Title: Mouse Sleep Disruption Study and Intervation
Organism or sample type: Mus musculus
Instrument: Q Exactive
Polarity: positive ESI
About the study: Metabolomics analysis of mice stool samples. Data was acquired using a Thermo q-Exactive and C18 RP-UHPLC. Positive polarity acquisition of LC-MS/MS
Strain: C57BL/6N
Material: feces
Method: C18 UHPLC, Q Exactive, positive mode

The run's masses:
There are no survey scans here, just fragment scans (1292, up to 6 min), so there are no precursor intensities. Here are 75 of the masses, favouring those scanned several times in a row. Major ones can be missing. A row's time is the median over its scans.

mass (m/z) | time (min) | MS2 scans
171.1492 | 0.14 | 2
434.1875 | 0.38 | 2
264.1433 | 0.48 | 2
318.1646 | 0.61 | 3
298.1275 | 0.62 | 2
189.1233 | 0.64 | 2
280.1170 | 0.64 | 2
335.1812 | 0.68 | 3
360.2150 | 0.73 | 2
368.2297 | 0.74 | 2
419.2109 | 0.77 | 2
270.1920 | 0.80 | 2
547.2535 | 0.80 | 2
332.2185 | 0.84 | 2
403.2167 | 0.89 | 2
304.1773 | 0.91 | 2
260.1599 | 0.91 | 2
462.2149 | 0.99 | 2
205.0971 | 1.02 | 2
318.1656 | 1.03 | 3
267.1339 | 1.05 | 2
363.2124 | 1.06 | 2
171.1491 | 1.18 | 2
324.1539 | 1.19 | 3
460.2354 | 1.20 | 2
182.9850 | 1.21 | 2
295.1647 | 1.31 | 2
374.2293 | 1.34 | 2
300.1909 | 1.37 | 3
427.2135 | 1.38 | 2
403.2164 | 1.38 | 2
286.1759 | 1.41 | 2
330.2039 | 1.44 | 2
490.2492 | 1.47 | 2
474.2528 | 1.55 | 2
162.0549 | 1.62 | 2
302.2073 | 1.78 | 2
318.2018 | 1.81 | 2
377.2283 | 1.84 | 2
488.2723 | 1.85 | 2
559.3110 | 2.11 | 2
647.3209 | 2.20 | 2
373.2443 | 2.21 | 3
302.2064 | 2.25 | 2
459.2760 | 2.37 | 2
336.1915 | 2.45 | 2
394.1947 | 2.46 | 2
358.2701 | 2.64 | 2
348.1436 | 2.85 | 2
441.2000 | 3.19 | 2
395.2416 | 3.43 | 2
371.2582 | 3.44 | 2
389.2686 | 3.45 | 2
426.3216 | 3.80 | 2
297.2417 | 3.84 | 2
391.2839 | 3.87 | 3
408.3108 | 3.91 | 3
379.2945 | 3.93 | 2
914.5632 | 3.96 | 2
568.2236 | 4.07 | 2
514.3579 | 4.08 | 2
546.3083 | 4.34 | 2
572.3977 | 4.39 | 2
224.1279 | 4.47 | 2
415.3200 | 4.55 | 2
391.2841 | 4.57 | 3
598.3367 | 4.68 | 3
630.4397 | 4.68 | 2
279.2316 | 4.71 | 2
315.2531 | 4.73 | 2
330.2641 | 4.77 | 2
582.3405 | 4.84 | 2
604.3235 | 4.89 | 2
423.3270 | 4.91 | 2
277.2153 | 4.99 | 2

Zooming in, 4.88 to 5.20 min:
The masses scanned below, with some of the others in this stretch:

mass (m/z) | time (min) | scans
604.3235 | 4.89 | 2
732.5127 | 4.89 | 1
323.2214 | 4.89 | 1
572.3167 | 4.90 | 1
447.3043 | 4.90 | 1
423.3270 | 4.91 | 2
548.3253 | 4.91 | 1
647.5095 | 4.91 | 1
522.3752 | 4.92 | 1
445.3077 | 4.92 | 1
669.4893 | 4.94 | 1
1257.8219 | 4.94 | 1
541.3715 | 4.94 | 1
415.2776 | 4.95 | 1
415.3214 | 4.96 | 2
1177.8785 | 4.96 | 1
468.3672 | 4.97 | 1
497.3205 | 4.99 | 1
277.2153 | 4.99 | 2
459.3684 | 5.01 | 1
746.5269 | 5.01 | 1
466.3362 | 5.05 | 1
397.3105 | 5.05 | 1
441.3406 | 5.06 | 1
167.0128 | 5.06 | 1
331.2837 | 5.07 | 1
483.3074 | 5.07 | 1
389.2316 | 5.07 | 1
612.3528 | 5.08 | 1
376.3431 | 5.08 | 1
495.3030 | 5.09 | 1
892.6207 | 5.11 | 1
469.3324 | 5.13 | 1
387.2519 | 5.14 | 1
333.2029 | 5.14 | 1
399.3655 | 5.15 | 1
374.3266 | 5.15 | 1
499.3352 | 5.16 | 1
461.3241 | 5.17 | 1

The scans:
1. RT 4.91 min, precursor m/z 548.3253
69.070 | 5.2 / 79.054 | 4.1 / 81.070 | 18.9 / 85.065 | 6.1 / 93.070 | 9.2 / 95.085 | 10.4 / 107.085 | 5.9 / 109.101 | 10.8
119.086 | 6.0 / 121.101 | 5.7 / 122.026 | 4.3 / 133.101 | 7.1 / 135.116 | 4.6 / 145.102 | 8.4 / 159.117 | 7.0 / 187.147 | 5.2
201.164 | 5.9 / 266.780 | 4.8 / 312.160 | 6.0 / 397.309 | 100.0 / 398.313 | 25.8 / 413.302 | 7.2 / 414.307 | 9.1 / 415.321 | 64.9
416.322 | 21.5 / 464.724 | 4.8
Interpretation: Likely formula C27H46O8S ([M+NH4]+, ion C27H50NO8S+).

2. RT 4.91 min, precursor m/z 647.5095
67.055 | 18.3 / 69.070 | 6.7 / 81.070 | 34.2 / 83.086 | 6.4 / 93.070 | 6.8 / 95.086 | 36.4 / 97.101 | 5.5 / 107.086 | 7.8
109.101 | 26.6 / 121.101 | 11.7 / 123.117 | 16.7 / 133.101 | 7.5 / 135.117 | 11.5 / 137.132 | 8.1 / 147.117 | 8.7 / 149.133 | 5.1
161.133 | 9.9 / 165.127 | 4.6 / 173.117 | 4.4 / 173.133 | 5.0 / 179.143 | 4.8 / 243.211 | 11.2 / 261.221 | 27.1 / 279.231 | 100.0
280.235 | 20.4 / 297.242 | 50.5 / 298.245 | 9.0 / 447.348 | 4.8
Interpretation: Tentative composition C36H71O9+. This ion alone may not settle the call.
Fragment ions: 67.055 C5H7+; 69.070 C5H9+; 81.070 C6H9+; 83.086 C6H11+; 93.070 C7H9+; 95.086 C7H11+; 97.101 C7H13+; 107.086 C8H11+; 109.101 C8H13+; 121.101 C9H13+; 123.117 C9H15+; 133.101 C10H13+; 135.117 C10H15+; 137.132 C10H17+; 147.117 C11H15+; 149.133 C11H17+; 161.133 C12H17+; 165.127 C11H17O+; 173.117 C9H17O3+; 173.133 C13H17+; 179.143 C12H19O+; 243.211 C18H27+; 261.221 C18H29O+; 279.231 C18H31O2+; 297.242 C18H33O3+

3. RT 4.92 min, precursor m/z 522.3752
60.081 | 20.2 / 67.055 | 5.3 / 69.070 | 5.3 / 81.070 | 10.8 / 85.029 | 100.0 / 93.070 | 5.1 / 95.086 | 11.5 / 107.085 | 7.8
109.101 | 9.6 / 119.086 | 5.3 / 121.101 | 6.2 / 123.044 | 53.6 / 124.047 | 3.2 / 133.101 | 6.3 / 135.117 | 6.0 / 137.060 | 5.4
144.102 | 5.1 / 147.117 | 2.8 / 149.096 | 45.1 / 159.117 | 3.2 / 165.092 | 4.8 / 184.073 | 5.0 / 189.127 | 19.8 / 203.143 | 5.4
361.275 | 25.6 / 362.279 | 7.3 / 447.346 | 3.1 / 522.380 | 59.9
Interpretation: Likely formula C30H51NO6 ([M+H]+, ion C30H52NO6+).
Candidates for C30H51NO6 [M+H]+, with the chance of each: C[N+](C)(C)CC(CC(=O)[O-])OC(=O)CCCCCCCCCCCCCCCCc1cc(O)cc(O)c1 (in silico) 13%; CC(CCCCCCCCCCCCCCc1cc(O)cc(O)c1)C(=O)OC(CC(=O)[O-])C[N+](C)(C)C (in silico) 4%; other 83%
Fragment ions: 60.081 C3H10N+; 67.055 C5H7+; 69.070 C5H9+; 81.070 C6H9+; 85.029 C4H5O2+; 93.070 C7H9+; 95.086 C7H11+; 107.085 C8H11+; 109.101 C8H13+; 119.086 C9H11+; 121.101 C9H13+; 123.044 C7H7O2+; 133.101 C10H13+; 135.117 C10H15+; 137.060 C8H9O2+; 144.102 C7H14NO2+; 149.096 C10H13O+; 165.092 C10H13O2+; 189.127 C13H17O+; 203.143 C14H19O+; 361.275 C23H37O3+; 522.380 C30H52NO6+ (precursor)

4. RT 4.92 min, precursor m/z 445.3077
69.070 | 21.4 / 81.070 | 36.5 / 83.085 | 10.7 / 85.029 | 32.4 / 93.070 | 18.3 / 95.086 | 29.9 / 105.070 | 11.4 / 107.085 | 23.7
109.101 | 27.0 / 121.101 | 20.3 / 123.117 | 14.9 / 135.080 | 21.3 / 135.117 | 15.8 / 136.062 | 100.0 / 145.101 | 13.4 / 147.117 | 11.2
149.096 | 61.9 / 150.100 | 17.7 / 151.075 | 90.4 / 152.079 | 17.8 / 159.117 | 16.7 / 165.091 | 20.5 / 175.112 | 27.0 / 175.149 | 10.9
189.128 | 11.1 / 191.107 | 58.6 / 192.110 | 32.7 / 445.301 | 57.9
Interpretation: Low-mass fragments fit 159.117 C12H15+, 147.117 C11H15+, 145.101 C11H13+, 135.117 C10H15+, 123.117 C9H15+, 121.101 C9H13+, 109.101 C8H13+, 107.085 C8H11+, 105.070 C8H9+, 95.086 C7H11+, 93.070 C7H9+, 85.029 C4H5O2+, 83.085 C6H11+, 81.070 C6H9+, 69.070 C5H9+.

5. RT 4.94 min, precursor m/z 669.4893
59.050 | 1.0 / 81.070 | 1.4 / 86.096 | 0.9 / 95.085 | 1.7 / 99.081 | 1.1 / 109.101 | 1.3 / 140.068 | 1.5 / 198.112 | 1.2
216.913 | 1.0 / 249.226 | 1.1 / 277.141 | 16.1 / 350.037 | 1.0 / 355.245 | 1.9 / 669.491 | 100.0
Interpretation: Likely formula C36H70O9 ([M+Na]+, ion C36H70NaO9+). This ion alone may not settle the call.
Fragment ions: 59.050 C3H7O+; 81.070 C6H9+; 95.085 C7H11+; 99.081 C6H11O+; 109.101 C8H13+; 355.245 C18H36NaO5+; 669.491 C36H70NaO9+ (precursor)

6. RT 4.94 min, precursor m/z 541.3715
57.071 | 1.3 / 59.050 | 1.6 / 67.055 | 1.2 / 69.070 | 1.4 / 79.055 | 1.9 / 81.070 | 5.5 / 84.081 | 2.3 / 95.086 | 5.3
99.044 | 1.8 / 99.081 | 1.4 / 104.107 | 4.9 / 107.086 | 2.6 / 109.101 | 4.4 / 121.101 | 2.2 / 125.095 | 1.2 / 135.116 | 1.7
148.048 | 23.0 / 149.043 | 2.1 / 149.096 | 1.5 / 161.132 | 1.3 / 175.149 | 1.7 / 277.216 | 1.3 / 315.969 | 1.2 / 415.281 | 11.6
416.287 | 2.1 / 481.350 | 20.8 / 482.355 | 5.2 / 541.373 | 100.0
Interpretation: Precursor loses C2H4O2 to 481.350. Low-mass fragments fit 161.132 C12H17+, 135.116 C10H15+, 121.101 C9H13+, 109.101 C8H13+, 107.086 C8H11+, 104.107 C5H14NO+, 99.081 C6H11O+, 95.086 C7H11+, 84.081 C5H10N+, 81.070 C6H9+, 79.055 C6H7+, 69.070 C5H9+, 67.055 C5H7+, 59.050 C3H7O+, 57.071 C4H9+.

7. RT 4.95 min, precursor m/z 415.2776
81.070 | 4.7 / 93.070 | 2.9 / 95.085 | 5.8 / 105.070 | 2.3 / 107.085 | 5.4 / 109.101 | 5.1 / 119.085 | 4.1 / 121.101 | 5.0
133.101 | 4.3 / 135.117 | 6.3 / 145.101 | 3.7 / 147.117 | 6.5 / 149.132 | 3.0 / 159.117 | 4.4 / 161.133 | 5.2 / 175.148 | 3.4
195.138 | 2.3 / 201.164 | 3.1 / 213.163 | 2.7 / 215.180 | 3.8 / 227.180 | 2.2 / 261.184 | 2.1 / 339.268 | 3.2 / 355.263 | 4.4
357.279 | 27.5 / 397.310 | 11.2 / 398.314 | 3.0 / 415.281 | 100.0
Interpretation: Low-mass fragments fit 161.133 C12H17+, 159.117 C12H15+, 149.132 C11H17+, 147.117 C11H15+, 145.101 C11H13+, 135.117 C10H15+, 133.101 C10H13+, 121.101 C9H13+, 119.085 C9H11+, 109.101 C8H13+, 107.085 C8H11+, 105.070 C8H9+, 95.085 C7H11+, 93.070 C7H9+, 81.070 C6H9+.

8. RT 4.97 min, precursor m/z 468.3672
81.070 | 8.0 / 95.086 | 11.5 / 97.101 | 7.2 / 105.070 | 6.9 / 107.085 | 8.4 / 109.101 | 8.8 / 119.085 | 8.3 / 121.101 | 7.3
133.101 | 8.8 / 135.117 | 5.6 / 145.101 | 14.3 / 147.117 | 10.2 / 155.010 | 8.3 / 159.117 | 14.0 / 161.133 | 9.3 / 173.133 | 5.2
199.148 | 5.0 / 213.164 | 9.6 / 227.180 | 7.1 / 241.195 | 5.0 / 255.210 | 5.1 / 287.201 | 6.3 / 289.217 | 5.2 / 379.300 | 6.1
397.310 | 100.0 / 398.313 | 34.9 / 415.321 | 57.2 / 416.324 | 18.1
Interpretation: Level 2: trihydroxycholestanoic acid | C27H46O5 | [M+NH4]+ | CC(CCCC(C)C1CCC2C3C(O)CC4CC(O)CCC4(C)C3CC(O)C12C)C(=O)O. Belongs to Lipids and lipid-like molecules / Steroids and steroid derivatives.
Fragment ions: 81.070 C6H9+; 95.086 C7H11+; 97.101 C7H13+; 105.070 C8H9+; 107.085 C8H11+; 109.101 C8H13+; 119.085 C9H11+; 121.101 C9H13+; 133.101 C10H13+; 135.117 C10H15+; 145.101 C11H13+; 147.117 C11H15+; 159.117 C12H15+; 161.133 C12H17+; 173.133 C13H17+; 199.148 C15H19+; 213.164 C16H21+; 227.180 C17H23+; 241.195 C18H25+; 255.210 C19H27+; 379.300 C27H39O+; 397.310 C27H41O2+; 415.321 C27H43O3+

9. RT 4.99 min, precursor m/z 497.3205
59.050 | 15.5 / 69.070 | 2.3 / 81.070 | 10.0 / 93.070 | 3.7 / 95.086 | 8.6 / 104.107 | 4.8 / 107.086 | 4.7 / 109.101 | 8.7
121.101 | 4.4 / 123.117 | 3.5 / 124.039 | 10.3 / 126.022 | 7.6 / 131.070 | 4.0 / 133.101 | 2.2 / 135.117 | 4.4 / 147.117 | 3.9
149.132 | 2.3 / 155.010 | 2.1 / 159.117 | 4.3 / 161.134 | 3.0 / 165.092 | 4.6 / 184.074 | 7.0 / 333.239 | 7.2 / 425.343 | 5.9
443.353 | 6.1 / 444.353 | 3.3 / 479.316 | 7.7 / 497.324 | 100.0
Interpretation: Low-mass fragments fit 159.117 C12H15+, 149.132 C11H17+, 147.117 C11H15+, 135.117 C10H15+, 133.101 C10H13+, 123.117 C9H15+, 121.101 C9H13+, 109.101 C8H13+, 107.086 C8H11+, 104.107 C5H14NO+, 95.086 C7H11+, 93.070 C7H9+, 81.070 C6H9+, 69.070 C5H9+, 59.050 C3H7O+.

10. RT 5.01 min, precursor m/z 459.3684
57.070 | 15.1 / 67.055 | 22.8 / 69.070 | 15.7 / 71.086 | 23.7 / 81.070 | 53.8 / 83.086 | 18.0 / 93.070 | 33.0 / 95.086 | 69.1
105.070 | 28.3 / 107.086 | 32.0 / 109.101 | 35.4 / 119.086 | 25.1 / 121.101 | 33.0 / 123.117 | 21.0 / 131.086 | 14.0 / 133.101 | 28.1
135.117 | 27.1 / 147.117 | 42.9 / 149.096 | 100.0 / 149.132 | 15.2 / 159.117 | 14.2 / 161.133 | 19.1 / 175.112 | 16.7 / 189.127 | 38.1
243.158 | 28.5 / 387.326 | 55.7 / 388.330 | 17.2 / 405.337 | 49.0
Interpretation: A weak lead: FA 26:1;O4, C26H50O6, [M+H]+.
Fragment ions: 57.070 C4H9+; 67.055 C5H7+; 69.070 C5H9+; 71.086 C5H11+; 81.070 C6H9+; 83.086 C6H11+; 93.070 C7H9+; 95.086 C7H11+; 105.070 C8H9+; 107.086 C8H11+; 109.101 C8H13+; 119.086 C9H11+; 121.101 C9H13+; 123.117 C9H15+; 131.086 C10H11+; 133.101 C10H13+; 135.117 C10H15+; 147.117 C11H15+; 149.096 C10H13O+; 149.132 C11H17+; 159.117 C12H15+; 161.133 C12H17+; 175.112 C12H15O+; 189.127 C13H17O+; 243.158 C13H23O4+; 387.326 C26H43O2+; 405.337 C26H45O3+

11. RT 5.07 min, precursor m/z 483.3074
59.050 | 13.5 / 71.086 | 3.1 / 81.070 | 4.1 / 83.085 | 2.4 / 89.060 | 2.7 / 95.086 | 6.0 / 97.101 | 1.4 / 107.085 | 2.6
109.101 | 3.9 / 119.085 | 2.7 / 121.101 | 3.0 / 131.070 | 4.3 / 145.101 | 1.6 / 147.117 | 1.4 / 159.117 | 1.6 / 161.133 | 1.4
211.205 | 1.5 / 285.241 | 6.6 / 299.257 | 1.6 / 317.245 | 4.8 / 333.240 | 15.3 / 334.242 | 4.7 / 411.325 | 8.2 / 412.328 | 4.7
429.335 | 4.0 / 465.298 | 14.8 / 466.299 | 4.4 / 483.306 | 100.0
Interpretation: Composition C28H44NaO5+; not identified further. This ion alone may not settle the call.
Fragment ions: 59.050 C3H7O+; 71.086 C5H11+; 81.070 C6H9+; 83.085 C6H11+; 95.086 C7H11+; 97.101 C7H13+; 107.085 C8H11+; 109.101 C8H13+; 119.085 C9H11+; 121.101 C9H13+; 131.070 C6H11O3+; 145.101 C11H13+; 147.117 C11H15+; 159.117 C12H15+; 161.133 C12H17+; 211.205 C14H27O+; 285.241 C17H33O3+; 299.257 C18H35O3+; 317.245 C19H34NaO2+; 333.240 C19H34NaO3+; 465.298 C28H42NaO4+; 483.306 C28H44NaO5+ (precursor)

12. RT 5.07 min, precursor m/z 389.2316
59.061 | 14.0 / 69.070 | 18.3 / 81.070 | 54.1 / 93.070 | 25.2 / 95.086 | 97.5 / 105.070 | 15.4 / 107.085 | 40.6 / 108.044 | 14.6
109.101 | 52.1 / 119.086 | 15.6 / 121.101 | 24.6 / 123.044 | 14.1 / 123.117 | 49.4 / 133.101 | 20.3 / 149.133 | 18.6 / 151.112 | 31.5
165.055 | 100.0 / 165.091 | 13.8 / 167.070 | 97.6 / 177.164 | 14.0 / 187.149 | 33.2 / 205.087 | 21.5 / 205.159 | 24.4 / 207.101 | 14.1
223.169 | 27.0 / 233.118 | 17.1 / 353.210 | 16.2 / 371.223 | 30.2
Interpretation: Composition C23H33O5+; not identified further.
Fragment ions: 69.070 C5H9+; 81.070 C6H9+; 93.070 C7H9+; 95.086 C7H11+; 105.070 C8H9+; 107.085 C8H11+; 109.101 C8H13+; 119.086 C9H11+; 121.101 C9H13+; 123.044 C7H7O2+; 123.117 C9H15+; 133.101 C10H13+; 149.133 C11H17+; 151.112 C10H15O+; 165.055 C9H9O3+; 165.091 C10H13O2+; 167.070 C9H11O3+; 177.164 C13H21+; 187.149 C14H19+; 205.087 C12H13O3+; 205.159 C14H21O+; 207.101 C12H15O3+; 223.169 C14H23O2+; 233.118 C14H17O3+; 353.210 C23H29O3+; 371.223 C23H31O4+

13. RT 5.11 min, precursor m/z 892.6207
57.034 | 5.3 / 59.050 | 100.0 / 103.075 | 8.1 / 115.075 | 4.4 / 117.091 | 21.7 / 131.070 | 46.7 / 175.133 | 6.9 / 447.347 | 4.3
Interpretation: Low-mass fragments fit 59.050 C3H7O+, 57.034 C3H5O+.

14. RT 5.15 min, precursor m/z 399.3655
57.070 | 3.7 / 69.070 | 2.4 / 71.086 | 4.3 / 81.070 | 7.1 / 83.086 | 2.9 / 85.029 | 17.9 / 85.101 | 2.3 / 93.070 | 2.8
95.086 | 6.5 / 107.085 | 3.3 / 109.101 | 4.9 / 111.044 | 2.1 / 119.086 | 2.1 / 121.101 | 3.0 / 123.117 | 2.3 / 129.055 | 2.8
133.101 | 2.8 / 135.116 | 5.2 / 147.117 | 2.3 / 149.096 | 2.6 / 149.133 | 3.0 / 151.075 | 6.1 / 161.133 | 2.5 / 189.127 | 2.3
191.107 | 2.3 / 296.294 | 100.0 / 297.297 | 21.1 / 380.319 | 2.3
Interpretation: Low-mass fragments fit 135.116 C10H15+, 95.086 C7H11+, 85.029 C4H5O2+, 81.070 C6H9+.

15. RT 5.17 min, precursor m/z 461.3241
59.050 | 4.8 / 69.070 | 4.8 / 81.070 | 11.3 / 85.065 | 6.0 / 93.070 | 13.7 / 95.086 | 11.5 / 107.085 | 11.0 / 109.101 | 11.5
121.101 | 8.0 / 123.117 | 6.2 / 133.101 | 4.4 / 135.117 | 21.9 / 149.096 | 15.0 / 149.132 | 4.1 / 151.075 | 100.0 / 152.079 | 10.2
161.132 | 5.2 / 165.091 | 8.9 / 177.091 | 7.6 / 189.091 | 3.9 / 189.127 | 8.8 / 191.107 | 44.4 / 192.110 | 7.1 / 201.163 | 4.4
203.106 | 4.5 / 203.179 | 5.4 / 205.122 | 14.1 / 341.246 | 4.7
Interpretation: Likely formula C28H44O5 ([M+H]+, ion C28H45O5+). Class: Prenol lipids.
Fragment ions: 59.050 C3H7O+; 69.070 C5H9+; 81.070 C6H9+; 85.065 C5H9O+; 93.070 C7H9+; 95.086 C7H11+; 107.085 C8H11+; 109.101 C8H13+; 121.101 C9H13+; 123.117 C9H15+; 133.101 C10H13+; 135.117 C10H15+; 149.096 C10H13O+; 149.132 C11H17+; 151.075 C9H11O2+; 161.132 C12H17+; 165.091 C10H13O2+; 177.091 C11H13O2+; 189.127 C13H17O+; 191.107 C12H15O2+; 201.163 C15H21+; 203.106 C13H15O2+; 203.179 C15H23+; 205.122 C13H17O2+; 341.246 C23H33O2+

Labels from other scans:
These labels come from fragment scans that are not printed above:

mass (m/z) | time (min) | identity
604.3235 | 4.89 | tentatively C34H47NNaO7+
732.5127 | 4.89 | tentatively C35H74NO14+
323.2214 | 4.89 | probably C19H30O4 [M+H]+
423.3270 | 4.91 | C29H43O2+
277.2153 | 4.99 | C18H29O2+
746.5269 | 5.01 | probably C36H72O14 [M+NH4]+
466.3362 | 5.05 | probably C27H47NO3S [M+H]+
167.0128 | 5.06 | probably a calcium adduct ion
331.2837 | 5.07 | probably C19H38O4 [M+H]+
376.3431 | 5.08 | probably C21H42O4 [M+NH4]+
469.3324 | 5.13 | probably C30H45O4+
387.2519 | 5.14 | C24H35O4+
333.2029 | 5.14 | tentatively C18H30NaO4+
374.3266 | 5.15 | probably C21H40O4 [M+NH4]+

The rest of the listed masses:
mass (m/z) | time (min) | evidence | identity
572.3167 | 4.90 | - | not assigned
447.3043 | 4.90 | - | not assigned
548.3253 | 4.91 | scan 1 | probably C27H46O8S [M+NH4]+
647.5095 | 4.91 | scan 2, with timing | probably [M+H]+ of the molecule that gives 669.4893 (C36H70O9)
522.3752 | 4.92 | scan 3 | probably C30H51NO6 [M+H]+
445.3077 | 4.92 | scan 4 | not assigned
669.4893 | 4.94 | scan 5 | probably C36H70O9 [M+Na]+
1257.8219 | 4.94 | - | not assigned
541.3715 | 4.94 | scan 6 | not assigned
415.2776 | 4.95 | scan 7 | not assigned
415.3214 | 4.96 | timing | probably [M+H-2H2O]+ of the molecule that gives 468.3672 (putatively trihydroxycholestanoic acid)
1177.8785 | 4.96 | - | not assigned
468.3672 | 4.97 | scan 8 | putatively trihydroxycholestanoic acid, C27H46O5 [M+NH4]+
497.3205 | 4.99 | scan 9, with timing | probably [M+K]+ of the molecule that gives 459.3684 (tentatively FA 26:1;O4)
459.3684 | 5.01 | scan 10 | tentatively FA 26:1;O4, C26H50O6 [M+H]+
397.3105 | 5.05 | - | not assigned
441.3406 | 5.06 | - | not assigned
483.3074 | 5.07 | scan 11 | probably C28H44NaO5+
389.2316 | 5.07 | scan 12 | C23H33O5+
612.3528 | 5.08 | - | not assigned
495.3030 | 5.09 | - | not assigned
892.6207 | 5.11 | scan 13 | not assigned
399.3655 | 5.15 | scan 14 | not assigned
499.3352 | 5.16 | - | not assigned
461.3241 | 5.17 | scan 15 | probably C28H44O5 [M+H]+

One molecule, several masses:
- At 4.94 min, 2 masses probably come from one molecule, C36H70O9: 669.4893 [M+Na]+ and 647.5095 [M+H]+.
- At 4.97 min, 2 masses probably come from one molecule, putatively trihydroxycholestanoic acid (C27H46O5): 468.3672 [M+NH4]+ and 415.3214 [M+H-2H2O]+.
- At 5.01 min, 2 masses probably come from one molecule, tentatively FA 26:1;O4 (C26H50O6): 459.3684 [M+H]+ and 497.3205 [M+K]+.